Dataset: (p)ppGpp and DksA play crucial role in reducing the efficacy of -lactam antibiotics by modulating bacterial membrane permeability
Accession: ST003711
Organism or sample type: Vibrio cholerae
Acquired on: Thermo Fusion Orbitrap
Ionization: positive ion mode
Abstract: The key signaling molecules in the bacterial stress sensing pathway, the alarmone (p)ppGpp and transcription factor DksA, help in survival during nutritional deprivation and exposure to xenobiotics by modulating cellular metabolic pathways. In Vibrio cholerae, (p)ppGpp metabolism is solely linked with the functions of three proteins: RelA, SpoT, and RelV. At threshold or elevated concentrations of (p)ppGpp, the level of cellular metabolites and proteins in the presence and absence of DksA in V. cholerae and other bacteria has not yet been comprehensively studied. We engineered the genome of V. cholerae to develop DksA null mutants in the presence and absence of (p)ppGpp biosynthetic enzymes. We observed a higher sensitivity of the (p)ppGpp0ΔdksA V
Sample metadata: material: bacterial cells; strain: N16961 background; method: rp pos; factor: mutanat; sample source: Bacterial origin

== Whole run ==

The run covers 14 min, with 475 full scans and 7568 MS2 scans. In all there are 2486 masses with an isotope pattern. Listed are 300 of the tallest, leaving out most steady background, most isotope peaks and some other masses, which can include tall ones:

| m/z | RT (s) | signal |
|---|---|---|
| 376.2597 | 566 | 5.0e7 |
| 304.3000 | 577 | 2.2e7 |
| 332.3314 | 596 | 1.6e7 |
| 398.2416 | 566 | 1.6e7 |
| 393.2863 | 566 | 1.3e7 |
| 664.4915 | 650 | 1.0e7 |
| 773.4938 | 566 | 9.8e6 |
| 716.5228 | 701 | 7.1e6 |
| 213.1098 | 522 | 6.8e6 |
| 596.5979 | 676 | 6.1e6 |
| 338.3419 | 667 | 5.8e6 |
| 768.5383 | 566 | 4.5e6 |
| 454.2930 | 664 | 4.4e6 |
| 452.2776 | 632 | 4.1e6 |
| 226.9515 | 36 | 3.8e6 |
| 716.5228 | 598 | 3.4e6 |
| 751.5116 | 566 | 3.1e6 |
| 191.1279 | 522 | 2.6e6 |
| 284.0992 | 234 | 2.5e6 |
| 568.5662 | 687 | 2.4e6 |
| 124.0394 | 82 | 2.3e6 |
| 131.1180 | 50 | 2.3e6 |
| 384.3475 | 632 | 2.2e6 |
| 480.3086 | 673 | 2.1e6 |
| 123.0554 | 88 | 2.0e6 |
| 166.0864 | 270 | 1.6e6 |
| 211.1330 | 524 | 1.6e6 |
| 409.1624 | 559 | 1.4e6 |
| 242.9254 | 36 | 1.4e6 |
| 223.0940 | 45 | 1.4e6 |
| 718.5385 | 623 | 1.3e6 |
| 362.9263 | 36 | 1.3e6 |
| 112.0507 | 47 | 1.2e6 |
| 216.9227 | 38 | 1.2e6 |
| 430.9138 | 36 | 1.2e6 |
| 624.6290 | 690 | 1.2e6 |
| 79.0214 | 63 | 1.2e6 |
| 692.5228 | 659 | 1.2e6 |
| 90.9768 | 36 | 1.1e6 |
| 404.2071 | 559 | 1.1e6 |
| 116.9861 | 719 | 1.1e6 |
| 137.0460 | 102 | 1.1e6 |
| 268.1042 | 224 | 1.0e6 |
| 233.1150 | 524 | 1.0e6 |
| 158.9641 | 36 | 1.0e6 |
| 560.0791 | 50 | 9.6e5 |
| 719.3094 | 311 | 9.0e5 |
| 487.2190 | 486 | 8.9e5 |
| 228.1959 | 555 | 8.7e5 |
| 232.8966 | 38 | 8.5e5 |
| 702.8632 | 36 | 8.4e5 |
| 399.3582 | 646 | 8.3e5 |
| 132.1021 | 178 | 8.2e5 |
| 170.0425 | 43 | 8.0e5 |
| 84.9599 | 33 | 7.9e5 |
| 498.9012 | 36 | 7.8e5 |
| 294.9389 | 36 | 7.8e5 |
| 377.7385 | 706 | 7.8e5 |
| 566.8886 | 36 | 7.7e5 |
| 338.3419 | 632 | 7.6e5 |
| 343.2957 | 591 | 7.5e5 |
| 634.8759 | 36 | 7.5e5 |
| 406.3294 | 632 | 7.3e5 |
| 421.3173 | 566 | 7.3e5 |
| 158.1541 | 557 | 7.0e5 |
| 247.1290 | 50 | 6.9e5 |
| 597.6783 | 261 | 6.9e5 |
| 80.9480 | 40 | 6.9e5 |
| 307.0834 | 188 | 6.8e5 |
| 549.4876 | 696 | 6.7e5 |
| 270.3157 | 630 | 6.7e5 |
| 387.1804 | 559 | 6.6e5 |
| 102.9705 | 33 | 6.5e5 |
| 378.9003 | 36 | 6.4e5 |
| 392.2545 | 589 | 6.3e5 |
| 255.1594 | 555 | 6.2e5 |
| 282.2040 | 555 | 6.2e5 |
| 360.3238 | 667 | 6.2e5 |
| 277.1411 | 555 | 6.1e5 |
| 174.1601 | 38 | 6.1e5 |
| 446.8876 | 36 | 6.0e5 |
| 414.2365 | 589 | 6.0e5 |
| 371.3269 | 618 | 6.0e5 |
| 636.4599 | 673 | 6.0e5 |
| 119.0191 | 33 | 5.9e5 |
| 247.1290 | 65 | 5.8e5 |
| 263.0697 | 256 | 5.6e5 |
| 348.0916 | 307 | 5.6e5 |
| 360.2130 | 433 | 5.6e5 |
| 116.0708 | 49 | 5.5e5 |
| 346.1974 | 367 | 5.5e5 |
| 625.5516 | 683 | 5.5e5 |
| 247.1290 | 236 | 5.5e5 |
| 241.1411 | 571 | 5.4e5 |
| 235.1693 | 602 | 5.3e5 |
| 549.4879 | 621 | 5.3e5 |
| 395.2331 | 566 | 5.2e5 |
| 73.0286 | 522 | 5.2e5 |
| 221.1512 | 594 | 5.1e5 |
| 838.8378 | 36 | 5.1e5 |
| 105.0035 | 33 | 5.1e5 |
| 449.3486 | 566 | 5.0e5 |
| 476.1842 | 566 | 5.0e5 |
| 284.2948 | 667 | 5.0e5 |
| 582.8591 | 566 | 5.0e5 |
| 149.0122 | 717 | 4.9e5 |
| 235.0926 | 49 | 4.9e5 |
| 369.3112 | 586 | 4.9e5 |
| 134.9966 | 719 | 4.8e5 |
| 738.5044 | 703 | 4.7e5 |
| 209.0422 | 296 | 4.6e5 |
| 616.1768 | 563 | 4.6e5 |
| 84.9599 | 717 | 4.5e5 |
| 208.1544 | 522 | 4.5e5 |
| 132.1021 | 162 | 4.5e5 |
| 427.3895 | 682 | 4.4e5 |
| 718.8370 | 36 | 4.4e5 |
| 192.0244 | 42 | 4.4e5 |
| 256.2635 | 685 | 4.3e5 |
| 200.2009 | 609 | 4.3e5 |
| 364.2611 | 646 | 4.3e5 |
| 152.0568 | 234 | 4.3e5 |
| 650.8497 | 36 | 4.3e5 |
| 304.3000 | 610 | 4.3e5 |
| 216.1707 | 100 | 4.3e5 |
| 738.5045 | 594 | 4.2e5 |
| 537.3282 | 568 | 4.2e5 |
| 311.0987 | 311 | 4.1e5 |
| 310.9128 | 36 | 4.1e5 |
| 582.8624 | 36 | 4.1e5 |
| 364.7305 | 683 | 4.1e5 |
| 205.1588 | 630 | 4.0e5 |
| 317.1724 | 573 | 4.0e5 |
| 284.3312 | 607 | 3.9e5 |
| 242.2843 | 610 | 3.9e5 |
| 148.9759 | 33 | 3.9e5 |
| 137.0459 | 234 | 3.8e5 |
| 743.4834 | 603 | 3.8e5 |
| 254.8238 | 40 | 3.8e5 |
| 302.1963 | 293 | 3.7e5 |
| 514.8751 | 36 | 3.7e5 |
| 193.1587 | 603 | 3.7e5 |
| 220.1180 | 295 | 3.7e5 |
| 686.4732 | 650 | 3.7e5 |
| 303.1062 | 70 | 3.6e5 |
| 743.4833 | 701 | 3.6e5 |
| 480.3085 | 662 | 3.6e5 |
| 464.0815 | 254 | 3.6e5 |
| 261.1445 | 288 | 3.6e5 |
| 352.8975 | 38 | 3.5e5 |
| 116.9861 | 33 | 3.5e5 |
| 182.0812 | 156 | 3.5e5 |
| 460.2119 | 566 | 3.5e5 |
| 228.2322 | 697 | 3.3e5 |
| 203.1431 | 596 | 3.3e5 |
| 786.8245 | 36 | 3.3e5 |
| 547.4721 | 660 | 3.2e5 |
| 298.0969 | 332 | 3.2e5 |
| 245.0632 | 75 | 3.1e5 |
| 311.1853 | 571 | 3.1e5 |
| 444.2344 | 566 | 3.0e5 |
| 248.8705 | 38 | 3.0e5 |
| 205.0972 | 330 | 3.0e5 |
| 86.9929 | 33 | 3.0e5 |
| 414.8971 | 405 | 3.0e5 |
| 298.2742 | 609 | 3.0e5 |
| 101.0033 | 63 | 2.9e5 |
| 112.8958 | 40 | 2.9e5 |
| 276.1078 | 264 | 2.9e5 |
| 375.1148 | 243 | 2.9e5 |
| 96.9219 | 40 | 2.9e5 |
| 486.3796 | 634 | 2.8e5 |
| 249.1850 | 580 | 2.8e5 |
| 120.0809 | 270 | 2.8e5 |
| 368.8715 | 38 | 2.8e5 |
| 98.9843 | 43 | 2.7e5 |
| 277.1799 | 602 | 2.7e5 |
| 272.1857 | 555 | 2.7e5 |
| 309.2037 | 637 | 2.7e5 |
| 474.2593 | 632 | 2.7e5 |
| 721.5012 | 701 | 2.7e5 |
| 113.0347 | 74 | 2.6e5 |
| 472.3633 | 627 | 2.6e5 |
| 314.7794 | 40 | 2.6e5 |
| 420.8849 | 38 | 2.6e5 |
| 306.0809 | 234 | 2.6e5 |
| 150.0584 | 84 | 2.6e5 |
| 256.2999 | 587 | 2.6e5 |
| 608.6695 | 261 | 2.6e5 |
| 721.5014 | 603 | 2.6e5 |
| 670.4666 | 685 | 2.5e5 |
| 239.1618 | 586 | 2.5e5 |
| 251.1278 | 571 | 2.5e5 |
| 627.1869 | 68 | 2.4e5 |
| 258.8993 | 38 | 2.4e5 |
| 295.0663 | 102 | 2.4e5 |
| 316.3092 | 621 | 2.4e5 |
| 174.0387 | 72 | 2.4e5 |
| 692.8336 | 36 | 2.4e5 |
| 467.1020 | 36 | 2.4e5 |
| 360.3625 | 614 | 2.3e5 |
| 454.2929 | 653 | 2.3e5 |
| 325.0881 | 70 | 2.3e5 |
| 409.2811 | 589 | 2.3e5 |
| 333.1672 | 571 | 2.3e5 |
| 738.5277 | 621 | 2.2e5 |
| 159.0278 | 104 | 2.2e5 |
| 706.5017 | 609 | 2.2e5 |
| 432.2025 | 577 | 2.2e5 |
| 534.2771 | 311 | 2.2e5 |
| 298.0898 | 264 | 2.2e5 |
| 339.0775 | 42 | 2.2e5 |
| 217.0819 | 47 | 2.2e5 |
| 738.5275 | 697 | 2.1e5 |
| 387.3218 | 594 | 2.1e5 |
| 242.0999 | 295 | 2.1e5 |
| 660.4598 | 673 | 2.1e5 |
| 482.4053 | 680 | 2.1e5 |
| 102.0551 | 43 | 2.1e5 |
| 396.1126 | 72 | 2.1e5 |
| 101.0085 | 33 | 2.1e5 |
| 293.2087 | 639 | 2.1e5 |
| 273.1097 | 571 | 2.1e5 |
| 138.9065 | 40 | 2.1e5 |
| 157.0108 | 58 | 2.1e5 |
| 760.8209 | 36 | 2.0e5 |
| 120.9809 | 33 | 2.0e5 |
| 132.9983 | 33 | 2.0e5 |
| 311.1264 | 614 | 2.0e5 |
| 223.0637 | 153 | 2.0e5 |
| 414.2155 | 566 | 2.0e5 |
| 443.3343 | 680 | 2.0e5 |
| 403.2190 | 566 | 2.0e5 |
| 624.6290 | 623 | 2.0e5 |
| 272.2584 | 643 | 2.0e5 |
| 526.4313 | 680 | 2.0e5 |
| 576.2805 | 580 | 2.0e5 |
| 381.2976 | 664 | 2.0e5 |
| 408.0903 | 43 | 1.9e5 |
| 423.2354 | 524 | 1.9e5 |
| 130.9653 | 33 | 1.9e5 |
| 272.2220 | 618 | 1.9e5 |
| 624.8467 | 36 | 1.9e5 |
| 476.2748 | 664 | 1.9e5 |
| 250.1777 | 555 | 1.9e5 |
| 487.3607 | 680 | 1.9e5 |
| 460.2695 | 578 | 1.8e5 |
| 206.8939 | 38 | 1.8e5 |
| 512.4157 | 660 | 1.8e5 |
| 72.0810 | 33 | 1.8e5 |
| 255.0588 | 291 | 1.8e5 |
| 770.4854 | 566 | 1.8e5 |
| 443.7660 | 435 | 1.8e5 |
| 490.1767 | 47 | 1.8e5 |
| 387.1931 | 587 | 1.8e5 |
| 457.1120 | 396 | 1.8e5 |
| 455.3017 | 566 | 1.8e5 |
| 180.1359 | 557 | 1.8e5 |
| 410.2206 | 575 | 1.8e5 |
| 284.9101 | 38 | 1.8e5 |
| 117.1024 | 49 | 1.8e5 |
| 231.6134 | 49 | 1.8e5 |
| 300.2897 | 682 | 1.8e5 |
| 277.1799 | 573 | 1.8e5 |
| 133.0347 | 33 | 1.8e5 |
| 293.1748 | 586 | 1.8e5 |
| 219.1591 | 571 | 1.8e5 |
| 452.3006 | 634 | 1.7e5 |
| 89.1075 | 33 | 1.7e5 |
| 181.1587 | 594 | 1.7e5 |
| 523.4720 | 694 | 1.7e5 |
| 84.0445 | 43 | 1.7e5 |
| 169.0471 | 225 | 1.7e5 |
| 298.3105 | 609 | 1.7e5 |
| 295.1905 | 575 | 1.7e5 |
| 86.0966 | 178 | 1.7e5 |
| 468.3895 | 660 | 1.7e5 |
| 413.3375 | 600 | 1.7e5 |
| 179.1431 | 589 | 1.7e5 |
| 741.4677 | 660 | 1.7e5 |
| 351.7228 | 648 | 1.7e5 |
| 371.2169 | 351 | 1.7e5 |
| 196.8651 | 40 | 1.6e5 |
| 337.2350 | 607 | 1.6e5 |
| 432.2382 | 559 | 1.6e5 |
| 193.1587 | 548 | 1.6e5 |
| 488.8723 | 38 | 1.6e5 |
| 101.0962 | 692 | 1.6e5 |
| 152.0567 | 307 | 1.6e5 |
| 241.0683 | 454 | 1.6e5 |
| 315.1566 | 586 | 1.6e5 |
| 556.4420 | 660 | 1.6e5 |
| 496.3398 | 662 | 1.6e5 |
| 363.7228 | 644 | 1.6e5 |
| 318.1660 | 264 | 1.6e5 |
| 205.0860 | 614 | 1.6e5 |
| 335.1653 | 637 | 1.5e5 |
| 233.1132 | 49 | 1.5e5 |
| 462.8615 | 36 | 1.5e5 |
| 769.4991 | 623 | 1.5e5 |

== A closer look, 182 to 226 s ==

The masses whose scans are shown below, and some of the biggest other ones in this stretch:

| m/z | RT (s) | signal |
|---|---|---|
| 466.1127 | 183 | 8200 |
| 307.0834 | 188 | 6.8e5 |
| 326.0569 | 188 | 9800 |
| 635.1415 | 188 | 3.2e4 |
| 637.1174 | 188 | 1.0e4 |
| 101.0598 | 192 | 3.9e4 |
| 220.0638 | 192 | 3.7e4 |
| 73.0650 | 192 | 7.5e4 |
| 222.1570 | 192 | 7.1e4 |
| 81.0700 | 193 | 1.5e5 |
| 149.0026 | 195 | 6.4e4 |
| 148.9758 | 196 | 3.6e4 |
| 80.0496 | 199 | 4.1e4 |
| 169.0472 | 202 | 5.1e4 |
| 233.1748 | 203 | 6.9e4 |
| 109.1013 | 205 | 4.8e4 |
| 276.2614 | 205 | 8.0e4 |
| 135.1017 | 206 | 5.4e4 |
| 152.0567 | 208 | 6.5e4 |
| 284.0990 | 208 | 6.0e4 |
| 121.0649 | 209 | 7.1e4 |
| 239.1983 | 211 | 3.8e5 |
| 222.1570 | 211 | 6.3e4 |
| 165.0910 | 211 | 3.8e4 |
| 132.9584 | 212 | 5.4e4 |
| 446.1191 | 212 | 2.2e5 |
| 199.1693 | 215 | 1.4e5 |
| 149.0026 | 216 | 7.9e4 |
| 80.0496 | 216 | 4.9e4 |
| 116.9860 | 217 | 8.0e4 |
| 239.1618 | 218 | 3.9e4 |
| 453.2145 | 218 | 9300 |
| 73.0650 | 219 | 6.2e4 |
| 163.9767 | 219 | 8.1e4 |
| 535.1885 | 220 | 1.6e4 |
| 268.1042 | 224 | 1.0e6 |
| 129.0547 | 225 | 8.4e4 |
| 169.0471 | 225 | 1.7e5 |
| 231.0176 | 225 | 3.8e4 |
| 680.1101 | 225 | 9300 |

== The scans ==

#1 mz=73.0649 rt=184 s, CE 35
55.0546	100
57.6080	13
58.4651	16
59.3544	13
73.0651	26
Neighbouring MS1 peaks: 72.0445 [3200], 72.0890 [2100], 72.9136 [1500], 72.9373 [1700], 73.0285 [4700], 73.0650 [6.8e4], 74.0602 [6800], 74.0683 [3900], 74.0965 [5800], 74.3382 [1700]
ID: The ion is C4H9O+. This scan alone may not settle the call.
Peak assignments:
- 73.0651: precursor
- 55.0546: C4H7+ loss of H2O
Candidates for C4H8O [M+H]+, with the chance of each:
- 2-methylpropanal, CC(C)C=O, p=0.13
- Butanone, CCC(C)=O, p=0.06
- Butanal, CCCC=O, p=0.03
- not listed, p=0.78

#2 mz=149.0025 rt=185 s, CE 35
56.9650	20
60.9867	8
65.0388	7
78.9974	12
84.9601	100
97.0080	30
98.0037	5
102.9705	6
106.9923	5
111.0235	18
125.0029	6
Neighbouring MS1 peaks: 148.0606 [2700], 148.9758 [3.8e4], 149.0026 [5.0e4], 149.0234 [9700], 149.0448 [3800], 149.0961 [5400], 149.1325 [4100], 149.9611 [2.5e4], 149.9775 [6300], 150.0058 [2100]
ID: Reads as calcium adduct ion (CaC5H5N2O+). The spectrum may be mixed.

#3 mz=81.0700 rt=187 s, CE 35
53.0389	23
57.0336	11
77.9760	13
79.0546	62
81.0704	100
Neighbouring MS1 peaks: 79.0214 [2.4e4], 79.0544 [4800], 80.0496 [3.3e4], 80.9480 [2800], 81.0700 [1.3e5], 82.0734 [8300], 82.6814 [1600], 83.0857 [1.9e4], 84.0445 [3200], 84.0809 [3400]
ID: The ion is C6H9+.

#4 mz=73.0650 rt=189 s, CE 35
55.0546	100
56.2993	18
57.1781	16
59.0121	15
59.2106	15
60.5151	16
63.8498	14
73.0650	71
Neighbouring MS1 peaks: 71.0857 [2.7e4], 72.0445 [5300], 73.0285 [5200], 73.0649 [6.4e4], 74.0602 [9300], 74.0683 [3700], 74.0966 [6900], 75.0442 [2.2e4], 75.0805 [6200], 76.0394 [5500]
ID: Ion C4H9O+, likely [M+H]+ of C4H8O; structure open.
Peak assignments:
- 73.0650: precursor
- 55.0546: C4H7+ loss of H2O
Candidates for C4H8O [M+H]+, with the chance of each:
- 2-methylpropanal, CC(C)C=O, p=0.12
- Butanal, CCCC=O, p=0.10
- Butanone, CCC(C)=O, p=0.10
- Cyclobutanol, OC1CCC1, p=0.04
- not listed, p=0.64

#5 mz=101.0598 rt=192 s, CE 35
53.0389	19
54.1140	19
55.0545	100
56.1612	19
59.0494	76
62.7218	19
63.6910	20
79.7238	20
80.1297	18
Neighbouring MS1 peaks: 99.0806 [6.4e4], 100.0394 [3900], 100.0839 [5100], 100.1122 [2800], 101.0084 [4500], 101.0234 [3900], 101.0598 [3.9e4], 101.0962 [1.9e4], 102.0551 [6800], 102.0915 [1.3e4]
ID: Ion C5H9O2+, likely [M+H]+ of C5H8O2; structure open.
Peak assignments:
- 59.0494: C3H7O+ loss of C2H2O
- 55.0545: C4H7+ loss of CH2O2
- 53.0389: C4H5+ loss of CH4O2

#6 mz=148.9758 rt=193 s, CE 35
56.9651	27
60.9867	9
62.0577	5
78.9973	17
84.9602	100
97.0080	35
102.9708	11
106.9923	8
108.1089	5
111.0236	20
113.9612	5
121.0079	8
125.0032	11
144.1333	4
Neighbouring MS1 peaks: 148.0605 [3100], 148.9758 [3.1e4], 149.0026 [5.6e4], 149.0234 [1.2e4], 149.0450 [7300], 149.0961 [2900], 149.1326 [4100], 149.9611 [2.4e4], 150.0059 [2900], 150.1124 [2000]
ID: Losses from the precursor: CH2O2 + H2O to 84.9602. No confident formula. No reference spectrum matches. The spectrum may be mixed.

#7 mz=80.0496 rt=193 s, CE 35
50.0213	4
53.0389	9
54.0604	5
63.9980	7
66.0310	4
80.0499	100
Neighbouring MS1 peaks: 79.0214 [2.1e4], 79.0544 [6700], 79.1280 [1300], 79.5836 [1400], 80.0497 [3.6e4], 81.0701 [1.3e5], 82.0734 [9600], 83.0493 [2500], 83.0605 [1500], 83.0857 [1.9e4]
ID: The ion is C5H6N+.

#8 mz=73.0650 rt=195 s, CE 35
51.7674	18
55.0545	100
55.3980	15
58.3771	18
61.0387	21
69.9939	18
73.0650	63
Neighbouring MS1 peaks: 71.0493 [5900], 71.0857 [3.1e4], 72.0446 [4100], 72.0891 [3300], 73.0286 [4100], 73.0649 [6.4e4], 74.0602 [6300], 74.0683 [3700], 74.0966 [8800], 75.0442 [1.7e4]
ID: The ion is C4H9O+.
Peak assignments:
- 73.0650: precursor
- 55.0545: C4H7+ loss of H2O
Candidates for C4H8O [M+H]+, with the chance of each:
- 2-methylpropanal, CC(C)C=O, p=0.35
- Butanone, CCC(C)=O, p=0.12
- Butanal, CCCC=O, p=0.08
- not listed, p=0.45

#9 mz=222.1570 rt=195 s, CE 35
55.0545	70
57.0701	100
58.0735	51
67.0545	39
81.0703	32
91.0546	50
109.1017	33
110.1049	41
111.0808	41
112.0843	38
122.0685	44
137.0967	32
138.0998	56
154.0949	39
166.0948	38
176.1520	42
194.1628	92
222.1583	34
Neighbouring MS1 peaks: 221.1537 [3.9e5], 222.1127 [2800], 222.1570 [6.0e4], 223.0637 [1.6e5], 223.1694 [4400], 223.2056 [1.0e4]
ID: The ion is C14H21O2+. What was isolated is the M+1 isotope of that ion.

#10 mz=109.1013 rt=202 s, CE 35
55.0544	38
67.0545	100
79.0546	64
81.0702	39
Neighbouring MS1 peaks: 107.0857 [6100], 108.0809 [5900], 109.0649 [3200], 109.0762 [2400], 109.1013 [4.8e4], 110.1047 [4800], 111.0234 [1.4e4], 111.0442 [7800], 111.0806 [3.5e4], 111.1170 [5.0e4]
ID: The ion is C8H13+.
Peak assignments:
- 81.0702: C6H9+ loss of C2H4
- 79.0546: C6H7+ loss of C2H6
- 67.0545: C5H7+ loss of C3H6
- 55.0544: C4H7+ loss of C4H6

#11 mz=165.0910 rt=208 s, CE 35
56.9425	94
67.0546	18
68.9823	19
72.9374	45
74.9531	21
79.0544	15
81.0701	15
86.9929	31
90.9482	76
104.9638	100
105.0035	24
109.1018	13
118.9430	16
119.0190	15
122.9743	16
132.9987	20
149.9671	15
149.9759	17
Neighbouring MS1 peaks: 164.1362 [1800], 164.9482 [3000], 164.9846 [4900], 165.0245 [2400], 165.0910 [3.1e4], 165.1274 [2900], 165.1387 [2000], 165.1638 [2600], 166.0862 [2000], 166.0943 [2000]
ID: Best ion formula, uncertain: C10H13O2+. Much of the strong signal is not assigned to this ion.

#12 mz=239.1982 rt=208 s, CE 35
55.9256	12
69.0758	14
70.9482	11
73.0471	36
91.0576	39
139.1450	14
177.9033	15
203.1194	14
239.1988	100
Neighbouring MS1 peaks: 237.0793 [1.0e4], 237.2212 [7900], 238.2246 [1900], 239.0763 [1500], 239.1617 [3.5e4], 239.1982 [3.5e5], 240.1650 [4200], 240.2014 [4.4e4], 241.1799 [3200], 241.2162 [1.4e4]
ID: Likely siloxane background ion. This scan alone may not settle the call.

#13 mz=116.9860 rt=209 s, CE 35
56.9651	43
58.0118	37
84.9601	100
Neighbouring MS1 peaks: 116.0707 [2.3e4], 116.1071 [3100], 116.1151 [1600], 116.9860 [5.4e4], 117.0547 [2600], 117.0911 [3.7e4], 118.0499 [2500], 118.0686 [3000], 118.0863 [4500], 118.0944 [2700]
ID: Likely inorganic or metal-containing ion. This scan alone may not settle the call.

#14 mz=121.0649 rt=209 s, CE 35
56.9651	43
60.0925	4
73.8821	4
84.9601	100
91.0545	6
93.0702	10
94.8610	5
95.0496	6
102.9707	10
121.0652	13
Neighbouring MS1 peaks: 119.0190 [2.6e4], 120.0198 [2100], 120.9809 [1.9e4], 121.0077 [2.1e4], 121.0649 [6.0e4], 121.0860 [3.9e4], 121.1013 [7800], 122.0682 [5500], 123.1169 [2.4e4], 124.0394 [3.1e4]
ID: Best ion formula, uncertain: C8H9O+. The call may need more than this one scan. Much of the strong signal is not assigned to this ion. The spectrum may be mixed.

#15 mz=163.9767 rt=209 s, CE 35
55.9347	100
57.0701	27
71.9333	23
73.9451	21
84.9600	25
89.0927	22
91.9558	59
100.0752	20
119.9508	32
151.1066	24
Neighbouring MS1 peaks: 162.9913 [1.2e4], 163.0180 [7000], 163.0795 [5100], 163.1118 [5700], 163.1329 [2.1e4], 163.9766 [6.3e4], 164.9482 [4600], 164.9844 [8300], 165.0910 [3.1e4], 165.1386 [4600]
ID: Likely inorganic or metal-containing ion.

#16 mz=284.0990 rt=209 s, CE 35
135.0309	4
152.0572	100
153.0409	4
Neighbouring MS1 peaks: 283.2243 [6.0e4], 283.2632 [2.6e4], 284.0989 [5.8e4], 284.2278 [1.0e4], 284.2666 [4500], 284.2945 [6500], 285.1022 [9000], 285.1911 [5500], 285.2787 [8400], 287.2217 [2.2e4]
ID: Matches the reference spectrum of Guanosine. Formula C10H13N5O5, ion [M+H]+, structure OC1C(CO)OC(n2cnc3c(=O)nc(N)[nH]c32)C1O.
Peak assignments:
- 153.0409: C5H5N4O2+
- 152.0572: C5H6N5O+ protonated guanine
- 135.0309: C5H3N4O+

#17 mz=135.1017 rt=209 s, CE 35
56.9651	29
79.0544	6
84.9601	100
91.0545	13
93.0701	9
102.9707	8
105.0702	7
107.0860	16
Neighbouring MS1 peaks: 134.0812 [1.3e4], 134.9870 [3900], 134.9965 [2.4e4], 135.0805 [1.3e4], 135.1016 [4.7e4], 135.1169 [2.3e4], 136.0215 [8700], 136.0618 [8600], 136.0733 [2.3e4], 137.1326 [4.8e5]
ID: Best ion formula, uncertain: C6H15O3+. Much of the strong signal is not assigned to this ion. The spectrum may be mixed.

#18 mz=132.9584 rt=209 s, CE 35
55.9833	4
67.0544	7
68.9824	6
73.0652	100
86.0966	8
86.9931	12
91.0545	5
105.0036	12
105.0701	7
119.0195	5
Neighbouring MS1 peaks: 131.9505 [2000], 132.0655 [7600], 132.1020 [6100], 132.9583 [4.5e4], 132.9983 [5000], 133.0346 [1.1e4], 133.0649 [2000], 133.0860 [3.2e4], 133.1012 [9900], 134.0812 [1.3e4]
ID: No confident formula. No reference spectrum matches. The spectrum may be mixed.

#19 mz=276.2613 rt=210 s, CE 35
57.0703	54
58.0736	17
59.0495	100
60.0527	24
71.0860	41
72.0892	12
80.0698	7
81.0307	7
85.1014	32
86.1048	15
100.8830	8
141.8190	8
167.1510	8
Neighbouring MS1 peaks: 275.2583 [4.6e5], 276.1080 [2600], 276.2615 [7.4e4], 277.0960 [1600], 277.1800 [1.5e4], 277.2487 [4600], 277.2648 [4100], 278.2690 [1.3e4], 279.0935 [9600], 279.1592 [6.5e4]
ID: Ion C16H35O3+, likely [M+H]+ of C16H34O3; structure open. What was isolated is the M+1 isotope of that ion.

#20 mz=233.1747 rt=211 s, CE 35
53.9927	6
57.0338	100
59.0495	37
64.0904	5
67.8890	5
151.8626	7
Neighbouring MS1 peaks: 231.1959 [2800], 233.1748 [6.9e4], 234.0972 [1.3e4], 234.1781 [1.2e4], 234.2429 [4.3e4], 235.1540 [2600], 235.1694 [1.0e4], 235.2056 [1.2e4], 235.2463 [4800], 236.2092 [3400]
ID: Best ion formula, uncertain: C12H25O4+.
Peak assignments:
- 59.0495: C3H7O+
- 57.0338: C3H5O+
Candidates, with the chance of each:
- 3-[3-(3-prop-2-enoxypropoxy)propoxy]propan-1-ol, C=CCOCCCOCCCOCCCO as [M+H]+, p=0.06
- Tetrapropylene glycol, CC(O)COC(C)COC(C)COC(C)CO as [M+H-H2O]+, p=0.06
- CC=COC(C)COCC(C)OCC(C)O as [M+H]+ (in silico), p=0.03
- not listed, p=0.85

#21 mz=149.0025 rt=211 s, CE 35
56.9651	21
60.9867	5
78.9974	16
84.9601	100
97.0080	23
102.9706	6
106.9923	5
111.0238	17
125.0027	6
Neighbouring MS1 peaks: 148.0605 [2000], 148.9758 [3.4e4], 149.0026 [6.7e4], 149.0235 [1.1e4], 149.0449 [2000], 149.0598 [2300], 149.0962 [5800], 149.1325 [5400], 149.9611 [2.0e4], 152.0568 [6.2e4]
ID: Reads as calcium adduct ion (CaC5H5N2O+). The spectrum may be mixed.

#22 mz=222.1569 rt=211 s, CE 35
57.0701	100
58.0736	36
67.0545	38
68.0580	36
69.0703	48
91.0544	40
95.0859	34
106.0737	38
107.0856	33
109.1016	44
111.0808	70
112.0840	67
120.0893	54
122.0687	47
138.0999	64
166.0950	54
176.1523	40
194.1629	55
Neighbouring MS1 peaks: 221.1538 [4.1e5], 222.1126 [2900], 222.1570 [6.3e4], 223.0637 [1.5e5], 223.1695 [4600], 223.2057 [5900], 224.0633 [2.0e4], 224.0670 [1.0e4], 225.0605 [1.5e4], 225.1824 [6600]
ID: The ion is C14H21O2+. What was isolated is the M+1 isotope of that ion.

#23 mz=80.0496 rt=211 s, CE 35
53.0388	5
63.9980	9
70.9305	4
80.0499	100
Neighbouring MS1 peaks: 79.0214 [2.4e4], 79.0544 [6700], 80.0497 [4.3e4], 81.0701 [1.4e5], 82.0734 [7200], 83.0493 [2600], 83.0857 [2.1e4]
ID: Best ion formula, uncertain: C5H6N+. This scan alone may not settle the call.

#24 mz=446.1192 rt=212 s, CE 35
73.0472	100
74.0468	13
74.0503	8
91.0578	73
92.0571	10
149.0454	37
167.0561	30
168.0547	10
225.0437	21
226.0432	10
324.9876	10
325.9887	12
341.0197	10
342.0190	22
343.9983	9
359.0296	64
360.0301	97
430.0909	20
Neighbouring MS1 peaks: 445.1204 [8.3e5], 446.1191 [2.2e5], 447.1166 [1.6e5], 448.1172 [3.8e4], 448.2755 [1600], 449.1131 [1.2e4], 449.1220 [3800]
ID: Likely siloxane background ion.

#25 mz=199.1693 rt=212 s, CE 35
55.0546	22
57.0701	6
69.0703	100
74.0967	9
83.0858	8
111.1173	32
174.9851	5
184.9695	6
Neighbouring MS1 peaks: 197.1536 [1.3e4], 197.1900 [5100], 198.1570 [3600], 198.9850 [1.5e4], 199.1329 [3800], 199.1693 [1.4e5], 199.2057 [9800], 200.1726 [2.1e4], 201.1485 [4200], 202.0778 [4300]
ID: Ion C12H23O2+, likely [M+H]+ of C12H22O2; structure open.
Peak assignments:
- 111.1173: C8H15+ loss of C4H8O2
- 83.0858: C6H11+
- 69.0703: C5H9+
- 57.0701: C4H9+
- 55.0546: C4H7+

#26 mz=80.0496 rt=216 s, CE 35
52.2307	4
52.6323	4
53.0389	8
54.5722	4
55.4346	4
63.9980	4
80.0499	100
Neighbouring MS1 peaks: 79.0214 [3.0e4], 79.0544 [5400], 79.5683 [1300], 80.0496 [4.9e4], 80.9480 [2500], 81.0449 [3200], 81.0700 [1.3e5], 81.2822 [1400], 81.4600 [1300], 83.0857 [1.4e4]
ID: Best ion formula, uncertain: C5H6N+.

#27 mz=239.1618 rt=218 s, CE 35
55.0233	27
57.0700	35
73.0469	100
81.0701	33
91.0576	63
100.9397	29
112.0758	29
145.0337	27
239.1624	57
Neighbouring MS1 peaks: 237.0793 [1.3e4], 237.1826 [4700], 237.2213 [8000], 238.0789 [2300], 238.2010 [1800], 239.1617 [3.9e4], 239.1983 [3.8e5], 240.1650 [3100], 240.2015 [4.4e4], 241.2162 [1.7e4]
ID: Likely siloxane background ion. This scan alone may not settle the call. The spectrum may be mixed.

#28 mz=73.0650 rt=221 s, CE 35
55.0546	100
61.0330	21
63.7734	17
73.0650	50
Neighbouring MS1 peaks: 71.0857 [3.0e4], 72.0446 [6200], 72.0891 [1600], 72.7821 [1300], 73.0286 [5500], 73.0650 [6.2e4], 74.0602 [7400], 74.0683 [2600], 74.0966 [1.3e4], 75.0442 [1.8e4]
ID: The ion is C4H9O+.
Peak assignments:
- 73.0650: precursor
- 55.0546: C4H7+ loss of H2O
Candidates for C4H8O [M+H]+, with the chance of each:
- 2-methylpropanal, CC(C)C=O, p=0.14
- Butanone, CCC(C)=O, p=0.07
- Butanal, CCCC=O, p=0.04
- not listed, p=0.75

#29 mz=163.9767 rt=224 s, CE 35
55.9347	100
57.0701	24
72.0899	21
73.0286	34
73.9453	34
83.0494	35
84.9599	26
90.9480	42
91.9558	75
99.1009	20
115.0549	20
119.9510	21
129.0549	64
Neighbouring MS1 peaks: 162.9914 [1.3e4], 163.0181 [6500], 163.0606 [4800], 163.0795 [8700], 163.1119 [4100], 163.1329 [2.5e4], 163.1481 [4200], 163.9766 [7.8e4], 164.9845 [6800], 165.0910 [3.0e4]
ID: Likely inorganic or metal-containing ion.

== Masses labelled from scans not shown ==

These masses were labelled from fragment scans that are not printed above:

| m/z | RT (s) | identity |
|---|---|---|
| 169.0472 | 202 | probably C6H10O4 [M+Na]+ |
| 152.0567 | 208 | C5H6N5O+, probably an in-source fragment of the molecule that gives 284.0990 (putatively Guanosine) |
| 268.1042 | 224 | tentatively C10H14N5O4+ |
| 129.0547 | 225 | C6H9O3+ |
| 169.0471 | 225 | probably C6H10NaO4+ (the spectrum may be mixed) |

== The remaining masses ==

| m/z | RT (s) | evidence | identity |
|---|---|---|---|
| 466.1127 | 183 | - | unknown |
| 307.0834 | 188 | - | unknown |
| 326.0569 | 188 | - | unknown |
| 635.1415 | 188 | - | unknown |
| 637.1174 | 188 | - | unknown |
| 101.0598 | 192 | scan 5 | probably C5H8O2 [M+H]+ |
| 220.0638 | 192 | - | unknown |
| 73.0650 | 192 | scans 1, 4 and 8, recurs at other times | probably C4H8O [M+H]+ (perhaps background, or a peak's tail) |
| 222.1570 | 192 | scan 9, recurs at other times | perhaps an isotope peak of C14H21O2+ (perhaps background, or a peak's tail) |
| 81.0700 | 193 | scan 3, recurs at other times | probably C6H9+ (perhaps background, or a peak's tail) |
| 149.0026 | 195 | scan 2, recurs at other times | probably a calcium adduct ion (perhaps background, or a peak's tail) |
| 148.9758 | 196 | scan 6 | unknown |
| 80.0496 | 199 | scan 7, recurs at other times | probably C5H6N+ (perhaps background, or a peak's tail) |
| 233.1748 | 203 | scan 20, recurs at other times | tentatively C12H25O4+ (perhaps background, or a peak's tail) |
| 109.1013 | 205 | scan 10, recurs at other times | C8H13+ (perhaps background, or a peak's tail) |
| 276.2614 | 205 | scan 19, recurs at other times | perhaps an isotope peak of C16H35O3+ (perhaps background, or a peak's tail) |
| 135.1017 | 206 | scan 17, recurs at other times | tentatively C6H15O3+ (the spectrum may be mixed) (perhaps background, or a peak's tail) |
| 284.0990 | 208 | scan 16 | putatively Guanosine, C10H13N5O5 [M+H]+ |
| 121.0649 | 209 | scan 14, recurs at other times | tentatively C8H9O+ (the spectrum may be mixed) (perhaps background, or a peak's tail) |
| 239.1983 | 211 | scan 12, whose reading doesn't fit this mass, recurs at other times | unknown (perhaps background, or a peak's tail) |
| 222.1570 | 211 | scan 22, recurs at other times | perhaps an isotope peak of C14H21O2+ (perhaps background, or a peak's tail) |
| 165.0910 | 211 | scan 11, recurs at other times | tentatively C10H13O2+ (the spectrum may be mixed) (perhaps background, or a peak's tail) |
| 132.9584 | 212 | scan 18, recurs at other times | unknown (perhaps background, or a peak's tail) |
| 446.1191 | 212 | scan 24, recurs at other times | probably a siloxane background ion (perhaps background, or a peak's tail) |
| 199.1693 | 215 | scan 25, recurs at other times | probably C12H22O2 [M+H]+ (perhaps background, or a peak's tail) |
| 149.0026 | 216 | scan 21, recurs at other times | probably a calcium adduct ion (perhaps background, or a peak's tail) |
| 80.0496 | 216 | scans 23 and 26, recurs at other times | tentatively C5H6N+ (perhaps background, or a peak's tail) |
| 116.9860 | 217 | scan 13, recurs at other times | probably an inorganic or metal-containing ion (perhaps background, or a peak's tail) |
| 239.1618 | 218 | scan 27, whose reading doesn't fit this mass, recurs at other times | unknown (perhaps background, or a peak's tail) |
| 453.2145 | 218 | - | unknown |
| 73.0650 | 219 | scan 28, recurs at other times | C4H9O+ (perhaps background, or a peak's tail) |
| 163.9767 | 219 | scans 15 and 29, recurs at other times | probably an inorganic or metal-containing ion (perhaps background, or a peak's tail) |
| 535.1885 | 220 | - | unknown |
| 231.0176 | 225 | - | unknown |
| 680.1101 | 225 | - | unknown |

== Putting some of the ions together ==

- At 208 s, 2 masses probably come from one molecule, putatively Guanosine (C10H13N5O5): 284.0990 [M+H]+ and 152.0567 fragment.